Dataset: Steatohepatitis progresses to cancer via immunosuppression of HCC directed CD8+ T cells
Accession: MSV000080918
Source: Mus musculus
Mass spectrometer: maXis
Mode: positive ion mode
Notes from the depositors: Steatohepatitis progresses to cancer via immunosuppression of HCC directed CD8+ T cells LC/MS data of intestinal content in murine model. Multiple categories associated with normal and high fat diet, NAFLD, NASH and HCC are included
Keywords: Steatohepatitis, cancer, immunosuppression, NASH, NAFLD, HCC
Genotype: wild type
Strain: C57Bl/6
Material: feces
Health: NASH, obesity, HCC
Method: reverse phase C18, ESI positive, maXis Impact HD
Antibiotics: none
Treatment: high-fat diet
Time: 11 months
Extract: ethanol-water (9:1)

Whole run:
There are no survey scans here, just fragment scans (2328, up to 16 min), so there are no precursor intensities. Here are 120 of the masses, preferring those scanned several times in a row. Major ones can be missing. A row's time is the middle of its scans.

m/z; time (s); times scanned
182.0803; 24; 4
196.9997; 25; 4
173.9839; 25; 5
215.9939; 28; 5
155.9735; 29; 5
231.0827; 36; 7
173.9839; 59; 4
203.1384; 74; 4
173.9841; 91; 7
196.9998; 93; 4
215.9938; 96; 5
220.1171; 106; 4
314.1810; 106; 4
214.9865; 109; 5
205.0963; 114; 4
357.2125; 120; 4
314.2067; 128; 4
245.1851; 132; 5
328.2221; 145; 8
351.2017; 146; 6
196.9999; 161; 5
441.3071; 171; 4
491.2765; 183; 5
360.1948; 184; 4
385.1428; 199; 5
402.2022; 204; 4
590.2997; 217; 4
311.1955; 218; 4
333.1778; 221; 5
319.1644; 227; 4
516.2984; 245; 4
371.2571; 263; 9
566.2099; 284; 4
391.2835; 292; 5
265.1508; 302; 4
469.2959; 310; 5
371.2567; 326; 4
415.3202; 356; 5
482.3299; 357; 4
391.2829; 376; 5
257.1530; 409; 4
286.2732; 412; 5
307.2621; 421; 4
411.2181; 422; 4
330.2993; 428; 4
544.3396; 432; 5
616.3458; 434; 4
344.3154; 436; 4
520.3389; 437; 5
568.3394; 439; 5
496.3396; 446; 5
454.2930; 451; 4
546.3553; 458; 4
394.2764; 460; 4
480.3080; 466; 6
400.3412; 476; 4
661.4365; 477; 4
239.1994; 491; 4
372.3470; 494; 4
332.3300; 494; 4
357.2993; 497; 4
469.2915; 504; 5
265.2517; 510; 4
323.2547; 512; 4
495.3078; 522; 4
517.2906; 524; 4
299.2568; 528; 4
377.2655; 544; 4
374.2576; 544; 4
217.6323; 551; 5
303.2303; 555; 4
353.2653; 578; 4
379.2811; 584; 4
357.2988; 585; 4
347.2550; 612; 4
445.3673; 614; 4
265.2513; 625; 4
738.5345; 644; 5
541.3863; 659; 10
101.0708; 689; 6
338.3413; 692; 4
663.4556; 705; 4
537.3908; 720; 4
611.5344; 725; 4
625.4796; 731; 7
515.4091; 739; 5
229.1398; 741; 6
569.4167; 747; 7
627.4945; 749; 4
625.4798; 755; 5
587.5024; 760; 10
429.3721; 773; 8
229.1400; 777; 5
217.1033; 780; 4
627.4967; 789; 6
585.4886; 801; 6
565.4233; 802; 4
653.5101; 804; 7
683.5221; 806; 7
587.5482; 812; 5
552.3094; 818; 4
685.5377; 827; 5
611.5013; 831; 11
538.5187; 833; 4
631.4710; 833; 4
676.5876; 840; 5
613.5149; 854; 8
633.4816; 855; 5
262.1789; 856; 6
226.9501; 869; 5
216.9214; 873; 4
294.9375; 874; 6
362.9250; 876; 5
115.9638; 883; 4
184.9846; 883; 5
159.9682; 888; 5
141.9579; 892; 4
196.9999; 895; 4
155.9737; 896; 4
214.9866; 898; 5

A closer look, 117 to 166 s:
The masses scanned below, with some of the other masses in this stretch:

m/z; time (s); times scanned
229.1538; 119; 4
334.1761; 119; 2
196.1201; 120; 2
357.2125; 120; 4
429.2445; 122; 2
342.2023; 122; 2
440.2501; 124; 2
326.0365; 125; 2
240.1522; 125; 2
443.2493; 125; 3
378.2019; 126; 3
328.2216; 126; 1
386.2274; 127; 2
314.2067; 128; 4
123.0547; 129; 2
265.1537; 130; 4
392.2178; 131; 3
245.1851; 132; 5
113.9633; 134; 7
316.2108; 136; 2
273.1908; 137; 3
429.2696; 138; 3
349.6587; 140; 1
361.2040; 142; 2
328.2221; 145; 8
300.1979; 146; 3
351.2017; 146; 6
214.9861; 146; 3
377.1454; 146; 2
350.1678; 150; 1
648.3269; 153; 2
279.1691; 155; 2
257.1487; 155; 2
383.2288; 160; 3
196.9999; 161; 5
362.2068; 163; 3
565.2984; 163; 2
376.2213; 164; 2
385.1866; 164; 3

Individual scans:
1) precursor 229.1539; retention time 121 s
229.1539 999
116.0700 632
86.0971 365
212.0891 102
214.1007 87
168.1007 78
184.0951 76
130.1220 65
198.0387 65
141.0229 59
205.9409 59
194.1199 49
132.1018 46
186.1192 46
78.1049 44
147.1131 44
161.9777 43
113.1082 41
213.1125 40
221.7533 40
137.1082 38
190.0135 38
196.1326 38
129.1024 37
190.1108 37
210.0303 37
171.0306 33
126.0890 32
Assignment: Likely formula C11H20N2O3 ([M+H]+, ion C11H21N2O3+). Likely class: Carboxylic acids and derivatives.
Structure candidates for C11H20N2O3 [M+H]+, most likely first:
H-Ile-Pro-OH, CCC(C)C(N)C(=O)N1CCCC1C(=O)O: 0.10
Leucylproline, CC(C)CC(N)C(=O)N1CCCC1C(=O)O: 0.07
none of these: 0.83
Fragment ions:
m/z 86.0971 C5H12N+
m/z 116.0700 C5H10NO2+
m/z 129.1024 C6H13N2O+
m/z 130.1220 C7H16NO+ (C4H5NO2 lost)
m/z 132.1018 C6H14NO2+ (C5H7NO lost)
m/z 147.1131 C6H15N2O2+ (C5H6O lost)
m/z 168.1007 C9H14NO2+ (C2H7NO lost)
m/z 184.0951 C9H14NO3+ (C2H7N lost)
m/z 229.1539 C11H21N2O3+ precursor

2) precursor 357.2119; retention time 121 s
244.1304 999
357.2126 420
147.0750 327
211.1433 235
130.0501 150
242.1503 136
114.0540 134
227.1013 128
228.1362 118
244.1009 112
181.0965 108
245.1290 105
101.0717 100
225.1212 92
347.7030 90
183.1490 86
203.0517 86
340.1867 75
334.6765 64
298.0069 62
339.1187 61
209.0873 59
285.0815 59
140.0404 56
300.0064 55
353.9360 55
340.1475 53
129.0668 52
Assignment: Best ion formula, uncertain: C16H29N4O5+.
Structure candidates for C16H28N4O5 [M+H]+, most likely first:
Ile-Pro-Gln, CCC(C)C(N)C(=O)N1CCCC1C(=O)NC(CCC(N)=O)C(=O)O: 0.21
Leu-Pro-Gln, CC(C)CC(N)C(=O)N1CCCC1C(=O)NC(CCC(N)=O)C(=O)O: 0.13
none of these: 0.66
Fragment ions:
m/z 101.0717 C4H9N2O+
m/z 114.0540 C5H8NO2+
m/z 130.0501 C5H8NO3+
m/z 147.0750 C5H11N2O3+
m/z 181.0965 C9H13N2O2+
m/z 183.1490 C10H19N2O+
m/z 209.0873 C5H13N4O5+
m/z 211.1433 C11H19N2O2+
m/z 225.1212 C11H17N2O3+
m/z 227.1013 C10H15N2O4+
m/z 228.1362 C15H18NO+
m/z 245.1290 C14H17N2O2+
m/z 340.1867 C16H26N3O5+ (NH3 lost)
m/z 357.2126 C16H29N4O5+ precursor

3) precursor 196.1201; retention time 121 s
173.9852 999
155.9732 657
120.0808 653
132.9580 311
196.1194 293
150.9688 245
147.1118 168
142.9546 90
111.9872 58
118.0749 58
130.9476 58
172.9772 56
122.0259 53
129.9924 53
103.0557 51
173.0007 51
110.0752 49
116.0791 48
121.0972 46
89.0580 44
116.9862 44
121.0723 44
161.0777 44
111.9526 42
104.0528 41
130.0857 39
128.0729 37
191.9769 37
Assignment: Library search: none. No confident formula. By mass alone: 120.0808 C8H10N+. Often a marker: 120.0808 (phenylalanine immonium); isomers are possible.

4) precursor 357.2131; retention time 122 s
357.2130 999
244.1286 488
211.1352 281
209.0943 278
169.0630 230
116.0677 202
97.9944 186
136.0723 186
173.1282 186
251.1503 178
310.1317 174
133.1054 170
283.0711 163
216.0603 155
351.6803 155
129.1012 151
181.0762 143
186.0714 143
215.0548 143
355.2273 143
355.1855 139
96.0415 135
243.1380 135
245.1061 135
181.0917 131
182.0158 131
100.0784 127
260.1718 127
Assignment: Best ion formula, uncertain: C16H29N4O5+. This scan alone may not settle the call.
Fragment ions:
m/z 129.1012 C6H13N2O+
m/z 173.1282 C8H17N2O2+
m/z 181.0762 C12H9N2+
m/z 181.0917 C4H13N4O4+
m/z 211.1352 C15H17N+•
m/z 216.0603 C7H10N3O5+
m/z 244.1286 C10H18N3O4+
m/z 357.2130 C16H29N4O5+ precursor

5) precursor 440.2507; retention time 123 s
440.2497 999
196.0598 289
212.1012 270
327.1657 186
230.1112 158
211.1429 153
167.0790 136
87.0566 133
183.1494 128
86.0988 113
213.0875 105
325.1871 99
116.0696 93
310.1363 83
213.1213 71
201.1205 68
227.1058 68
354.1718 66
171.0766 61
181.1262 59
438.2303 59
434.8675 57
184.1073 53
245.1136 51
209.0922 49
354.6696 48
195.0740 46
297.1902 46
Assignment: Best ion formula, uncertain: C20H34N5O6+.
Fragment ions:
m/z 116.0696 C5H10NO2+
m/z 171.0766 C7H11N2O3+
m/z 183.1494 C10H19N2O+
m/z 184.1073 C8H14N3O2+
m/z 209.0922 C10H13N2O3+
m/z 211.1429 C11H19N2O2+
m/z 212.1012 C9H14N3O3+
m/z 213.0875 C9H13N2O4+
m/z 227.1058 C15H15O2+
m/z 230.1112 C9H16N3O4+
m/z 245.1136 C10H17N2O5+
m/z 297.1902 C14H25N4O3+
m/z 310.1363 C14H20N3O5+
m/z 327.1657 C14H23N4O5+
m/z 440.2497 C20H34N5O6+ precursor

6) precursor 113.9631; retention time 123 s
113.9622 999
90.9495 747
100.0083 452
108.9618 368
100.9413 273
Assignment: Reads as iron adduct ion (FeC2H4NO+). This scan alone may not settle the call.

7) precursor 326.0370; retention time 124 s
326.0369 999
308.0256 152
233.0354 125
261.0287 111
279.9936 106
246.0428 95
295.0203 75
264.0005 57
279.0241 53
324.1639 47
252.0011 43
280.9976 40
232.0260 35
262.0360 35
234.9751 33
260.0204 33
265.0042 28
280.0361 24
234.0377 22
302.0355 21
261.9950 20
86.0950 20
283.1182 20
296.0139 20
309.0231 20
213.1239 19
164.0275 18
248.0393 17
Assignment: [M+H]+ of C11H11N5O3S2, probably Urothion, CSc1c(C(O)CO)sc2nc3nc(N)[nH]c(=O)c3nc12.
Structure candidates for C11H11N5O3S2 [M+H]+, most likely first:
Urothion, CSc1c(C(O)CO)sc2nc3nc(N)[nH]c(=O)c3nc12: 0.75
none of these: 0.25
Fragment ions:
m/z 164.0275 C7H6N3S+
m/z 232.0260 C9H6N5OS+ (C2H6O2S lost)
m/z 246.0428 C10H8N5OS+ (CH4O2S lost)
m/z 261.0287 C10H7N5O2S+•
m/z 261.9950 C10H6N4OS2+•
m/z 264.0005 C9H6N5OS2+ (C2H6O2 lost)
m/z 279.0241 C10H9N5OS2+•
m/z 279.9936 C9H6N5O2S2+ (C2H6O lost)
m/z 308.0256 C11H10N5O2S2+ (H2O lost)
m/z 326.0369 C11H12N5O3S2+ precursor

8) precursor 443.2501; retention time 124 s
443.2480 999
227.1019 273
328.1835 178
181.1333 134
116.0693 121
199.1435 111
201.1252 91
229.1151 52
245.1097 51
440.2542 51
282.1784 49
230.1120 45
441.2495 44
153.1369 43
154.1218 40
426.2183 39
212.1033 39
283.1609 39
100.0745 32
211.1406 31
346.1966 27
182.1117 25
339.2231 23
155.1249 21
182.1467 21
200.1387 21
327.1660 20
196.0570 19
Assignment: Likely formula C20H34N4O7 ([M+H]+, ion C20H35N4O7+).
Fragment ions:
m/z 100.0745 C5H10NO+
m/z 116.0693 C5H10NO2+
m/z 153.1369 C9H17N2+
m/z 154.1218 C9H16NO+
m/z 181.1333 C10H17N2O+
m/z 182.1117 C5H16N3O4+
m/z 199.1435 C10H19N2O2+
m/z 200.1387 C9H18N3O2+
m/z 211.1406 C6H19N4O4+
m/z 227.1019 C10H15N2O4+
m/z 230.1120 C9H16N3O4+
m/z 245.1097 C5H17N4O7+
m/z 282.1784 C14H24N3O3+
m/z 283.1609 C9H23N4O6+
m/z 327.1660 C14H23N4O5+
m/z 328.1835 C15H26N3O5+
m/z 339.2231 C13H31N4O6+
m/z 346.1966 C15H28N3O6+ (C5H7NO lost)
m/z 443.2480 C20H35N4O7+ precursor

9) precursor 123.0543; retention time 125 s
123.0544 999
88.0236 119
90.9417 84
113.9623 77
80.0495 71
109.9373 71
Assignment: Best ion formula, uncertain: C6H7N2O+. This scan alone may not settle the call.

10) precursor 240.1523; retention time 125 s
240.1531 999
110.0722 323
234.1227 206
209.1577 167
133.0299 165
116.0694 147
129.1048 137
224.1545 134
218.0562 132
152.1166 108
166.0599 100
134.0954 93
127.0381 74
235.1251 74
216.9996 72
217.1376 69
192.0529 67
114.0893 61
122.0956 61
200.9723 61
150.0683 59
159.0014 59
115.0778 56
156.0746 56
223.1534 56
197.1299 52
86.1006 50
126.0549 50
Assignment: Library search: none. No confident formula. By mass alone: 134.0954 C9H12N+, 122.0956 C8H12N+.

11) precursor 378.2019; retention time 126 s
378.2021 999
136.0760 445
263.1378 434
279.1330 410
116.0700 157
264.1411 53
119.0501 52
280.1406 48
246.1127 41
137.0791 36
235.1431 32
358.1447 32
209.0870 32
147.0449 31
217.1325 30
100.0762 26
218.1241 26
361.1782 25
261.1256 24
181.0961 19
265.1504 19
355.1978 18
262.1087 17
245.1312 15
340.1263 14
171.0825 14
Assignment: Tentatively Val-Tyr-Pro, CC(C)C(N)C(=O)NC(Cc1ccc(O)cc1)C(=O)N1CCCC1C(=O)O or a related isomer (C19H27N3O5, [M+H]+). Likely class: Carboxylic acids and derivatives.
Structure candidates for C19H27N3O5 [M+H]+, most likely first:
Val-Tyr-Pro, CC(C)C(N)C(=O)NC(Cc1ccc(O)cc1)C(=O)N1CCCC1C(=O)O: 0.13
NCCCCC(=O)NC(Cc1ccc(O)cc1)C(=O)N1CCCC1C(=O)O (in silico): 0.11
Tyr-Val-Pro, CC(C)C(NC(=O)C(N)Cc1ccc(O)cc1)C(=O)N1CCCC1C(=O)O: 0.07
none of these: 0.69
Fragment ions:
m/z 100.0762 C5H10NO+
m/z 116.0700 C5H10NO2+
m/z 136.0760 C8H10NO+
m/z 181.0961 C9H13N2O2+
m/z 217.1325 C13H17N2O+
m/z 235.1431 C13H19N2O2+
m/z 246.1127 C14H16NO3+
m/z 263.1378 C14H19N2O3+
m/z 279.1330 C14H19N2O4+ (C5H9NO lost)
m/z 280.1406 C14H20N2O4+•
m/z 378.2021 C19H28N3O5+ precursor

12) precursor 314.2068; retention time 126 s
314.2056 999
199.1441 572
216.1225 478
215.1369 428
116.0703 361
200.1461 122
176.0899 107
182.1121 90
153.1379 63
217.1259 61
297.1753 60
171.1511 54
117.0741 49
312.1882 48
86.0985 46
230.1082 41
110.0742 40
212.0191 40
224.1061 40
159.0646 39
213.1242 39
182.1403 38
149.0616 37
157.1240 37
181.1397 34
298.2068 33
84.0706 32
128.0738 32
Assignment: Likely formula C15H27N3O4 ([M+H]+, ion C15H28N3O4+).
Structure candidates for C15H27N3O4 [M+H]+, most likely first:
Val-Val-Pro, CC(C)C(N)C(=O)NC(C(=O)N1CCCC1C(=O)O)C(C)C: 0.14
CNC(C)C(=O)NC(C(=O)N1CCCC1C(=O)O)C(C)(C)C: 0.05
none of these: 0.81
Fragment ions:
m/z 116.0703 C5H10NO2+
m/z 153.1379 C9H17N2+
m/z 159.0646 C7H11O4+
m/z 176.0899 C7H14NO4+
m/z 182.1121 C5H16N3O4+
m/z 199.1441 C10H19N2O2+
m/z 215.1369 C10H19N2O3+ (C5H9NO lost)
m/z 216.1225 C10H18NO4+ (C5H10N2 lost)
m/z 314.2056 C15H28N3O4+ precursor

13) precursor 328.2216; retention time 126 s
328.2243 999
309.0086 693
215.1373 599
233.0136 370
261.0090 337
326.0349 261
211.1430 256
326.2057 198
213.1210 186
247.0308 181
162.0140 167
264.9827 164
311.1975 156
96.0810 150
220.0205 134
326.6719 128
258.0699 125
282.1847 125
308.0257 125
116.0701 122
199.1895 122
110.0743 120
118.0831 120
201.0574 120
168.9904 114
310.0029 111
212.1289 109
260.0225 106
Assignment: Best ion formula, uncertain: C16H30N3O4+. This scan alone may not settle the call.

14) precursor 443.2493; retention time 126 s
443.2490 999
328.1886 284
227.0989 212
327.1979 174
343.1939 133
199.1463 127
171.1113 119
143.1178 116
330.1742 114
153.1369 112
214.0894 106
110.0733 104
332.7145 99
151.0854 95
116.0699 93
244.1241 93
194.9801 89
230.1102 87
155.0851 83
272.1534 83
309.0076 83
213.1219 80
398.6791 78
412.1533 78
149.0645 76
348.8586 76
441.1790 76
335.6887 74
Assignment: Likely formula C20H34N4O7 ([M+H]+, ion C20H35N4O7+). This scan alone may not settle the call.
Fragment ions:
m/z 116.0699 C5H10NO2+
m/z 143.1178 C7H15N2O+
m/z 151.0854 C8H11N2O+
m/z 153.1369 C9H17N2+
m/z 155.0851 C12H11+
m/z 171.1113 C8H15N2O2+
m/z 199.1463 C15H19+
m/z 213.1219 C10H17N2O3+
m/z 343.1939 C15H27N4O5+
m/z 443.2490 C20H35N4O7+ precursor

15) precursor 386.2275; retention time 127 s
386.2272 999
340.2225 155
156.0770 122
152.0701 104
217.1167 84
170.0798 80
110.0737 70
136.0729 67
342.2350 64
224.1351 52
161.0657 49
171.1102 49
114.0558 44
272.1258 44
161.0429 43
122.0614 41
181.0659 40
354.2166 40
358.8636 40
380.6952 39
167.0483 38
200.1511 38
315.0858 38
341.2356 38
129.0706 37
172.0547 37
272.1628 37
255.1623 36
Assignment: Best ion formula, uncertain: C18H32N3O6+. This scan alone may not settle the call.
Fragment ions:
m/z 152.0701 C8H10NO2+
m/z 156.0770 C6H10N3O2+
m/z 161.0429 C6H9O5+
m/z 167.0483 C12H7O+
m/z 170.0798 C8H12NO3+
m/z 217.1167 C9H17N2O4+
m/z 255.1623 C17H21NO+•
m/z 272.1258 C16H18NO3+
m/z 272.1628 C17H22NO2+
m/z 340.2225 C17H30N3O4+ (CH2O2 lost)
m/z 342.2350 C17H32N3O4+ (CO2 lost)
m/z 386.2272 C18H32N3O6+ precursor

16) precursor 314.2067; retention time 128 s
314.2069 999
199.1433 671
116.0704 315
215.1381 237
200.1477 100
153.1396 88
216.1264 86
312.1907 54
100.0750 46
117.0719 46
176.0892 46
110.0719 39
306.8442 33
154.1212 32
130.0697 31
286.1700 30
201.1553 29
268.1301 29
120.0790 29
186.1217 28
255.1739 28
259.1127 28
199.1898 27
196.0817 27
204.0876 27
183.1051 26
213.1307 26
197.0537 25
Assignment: Best ion formula, uncertain: C15H28N3O4+.
Fragment ions:
m/z 100.0750 C5H10NO+
m/z 116.0704 C5H10NO2+
m/z 120.0790 C8H10N+
m/z 154.1212 C9H16NO+
m/z 186.1217 C8H16N3O2+
m/z 199.1433 C10H19N2O2+
m/z 215.1381 C10H19N2O3+ (C5H9NO lost)
m/z 314.2069 C15H28N3O4+ precursor

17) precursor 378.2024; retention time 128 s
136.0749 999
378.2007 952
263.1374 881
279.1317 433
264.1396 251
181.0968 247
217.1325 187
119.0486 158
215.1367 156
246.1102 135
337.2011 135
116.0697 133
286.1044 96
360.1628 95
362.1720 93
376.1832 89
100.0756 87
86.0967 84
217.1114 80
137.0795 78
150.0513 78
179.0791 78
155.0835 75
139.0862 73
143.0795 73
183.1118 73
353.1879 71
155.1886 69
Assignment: Likely formula C19H27N3O5 ([M+H]+, ion C19H28N3O5+). This scan alone may not settle the call.
Structure candidates for C19H27N3O5 [M+H]+, most likely first:
Val-Tyr-Pro, CC(C)C(N)C(=O)NC(Cc1ccc(O)cc1)C(=O)N1CCCC1C(=O)O: 0.24
Tyr-Val-Pro, CC(C)C(NC(=O)C(N)Cc1ccc(O)cc1)C(=O)N1CCCC1C(=O)O: 0.16
none of these: 0.60
Fragment ions:
m/z 86.0967 C5H12N+
m/z 100.0756 C5H10NO+
m/z 116.0697 C5H10NO2+
m/z 119.0486 C8H7O+
m/z 136.0749 C8H10NO+
m/z 139.0862 C7H11N2O+
m/z 181.0968 C9H13N2O2+
m/z 183.1118 C9H15N2O2+
m/z 215.1367 C10H19N2O3+
m/z 217.1325 C13H17N2O+
m/z 246.1102 C14H16NO3+
m/z 263.1374 C14H19N2O3+
m/z 279.1317 C14H19N2O4+ (C5H9NO lost)
m/z 286.1044 C16H16NO4+
m/z 362.1720 C18H24N3O5+ (CH4 lost)
m/z 378.2007 C19H28N3O5+ precursor

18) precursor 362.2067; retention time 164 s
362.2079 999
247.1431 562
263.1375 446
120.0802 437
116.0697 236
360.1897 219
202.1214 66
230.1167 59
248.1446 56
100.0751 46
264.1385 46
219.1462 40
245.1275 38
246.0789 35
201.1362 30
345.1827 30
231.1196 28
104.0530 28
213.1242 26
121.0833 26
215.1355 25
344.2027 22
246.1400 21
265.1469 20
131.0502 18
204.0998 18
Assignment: Tentatively Val-Phe-Pro, CC(C)C(N)C(=O)NC(Cc1ccccc1)C(=O)N1CCCC1C(=O)O or a related isomer (C19H27N3O4, [M+H]+). Likely class: Carboxylic acids and derivatives.
Fragment ions:
m/z 100.0751 C5H10NO+
m/z 116.0697 C5H10NO2+
m/z 120.0802 C8H10N+
m/z 201.1362 C13H17N2+
m/z 202.1214 C13H16NO+
m/z 230.1167 C14H16NO2+
m/z 245.1275 C14H17N2O2+
m/z 247.1431 C14H19N2O2+
m/z 263.1375 C14H19N2O3+ (C5H9NO lost)
m/z 362.2079 C19H28N3O4+ precursor

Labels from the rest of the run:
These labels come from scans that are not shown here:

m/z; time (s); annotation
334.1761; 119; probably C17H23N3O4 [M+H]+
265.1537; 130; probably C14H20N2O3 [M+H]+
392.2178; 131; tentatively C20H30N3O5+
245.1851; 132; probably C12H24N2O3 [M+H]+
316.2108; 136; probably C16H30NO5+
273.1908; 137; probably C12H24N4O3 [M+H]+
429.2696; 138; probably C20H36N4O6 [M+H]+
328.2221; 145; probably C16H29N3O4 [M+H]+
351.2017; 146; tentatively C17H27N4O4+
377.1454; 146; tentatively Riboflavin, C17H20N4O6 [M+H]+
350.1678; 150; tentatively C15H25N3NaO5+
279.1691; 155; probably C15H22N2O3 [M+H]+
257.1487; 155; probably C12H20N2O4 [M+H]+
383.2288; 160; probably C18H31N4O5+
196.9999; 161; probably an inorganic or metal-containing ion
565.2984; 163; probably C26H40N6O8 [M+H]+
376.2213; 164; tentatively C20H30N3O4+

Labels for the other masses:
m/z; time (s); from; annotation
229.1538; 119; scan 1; probably C11H20N2O3 [M+H]+
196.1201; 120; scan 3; unassigned
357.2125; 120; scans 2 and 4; tentatively C16H29N4O5+
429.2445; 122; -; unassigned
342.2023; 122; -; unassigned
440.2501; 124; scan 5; tentatively C20H34N5O6+
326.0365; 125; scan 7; likely Urothion, C11H11N5O3S2 [M+H]+
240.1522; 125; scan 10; unassigned
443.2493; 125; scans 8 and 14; probably C20H34N4O7 [M+H]+
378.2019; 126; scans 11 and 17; tentatively Val-Tyr-Pro or an isomer, C19H27N3O5 [M+H]+
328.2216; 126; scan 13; tentatively C16H30N3O4+
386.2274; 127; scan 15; tentatively C18H32N3O6+
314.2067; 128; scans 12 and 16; probably C15H27N3O4 [M+H]+
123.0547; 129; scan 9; tentatively C6H7N2O+
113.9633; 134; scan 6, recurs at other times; probably an iron adduct ion (perhaps background, or a peak's tail)
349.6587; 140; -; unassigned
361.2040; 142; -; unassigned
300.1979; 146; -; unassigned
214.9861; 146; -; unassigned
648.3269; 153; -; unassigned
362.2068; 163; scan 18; tentatively Val-Phe-Pro or an isomer, C19H27N3O4 [M+H]+
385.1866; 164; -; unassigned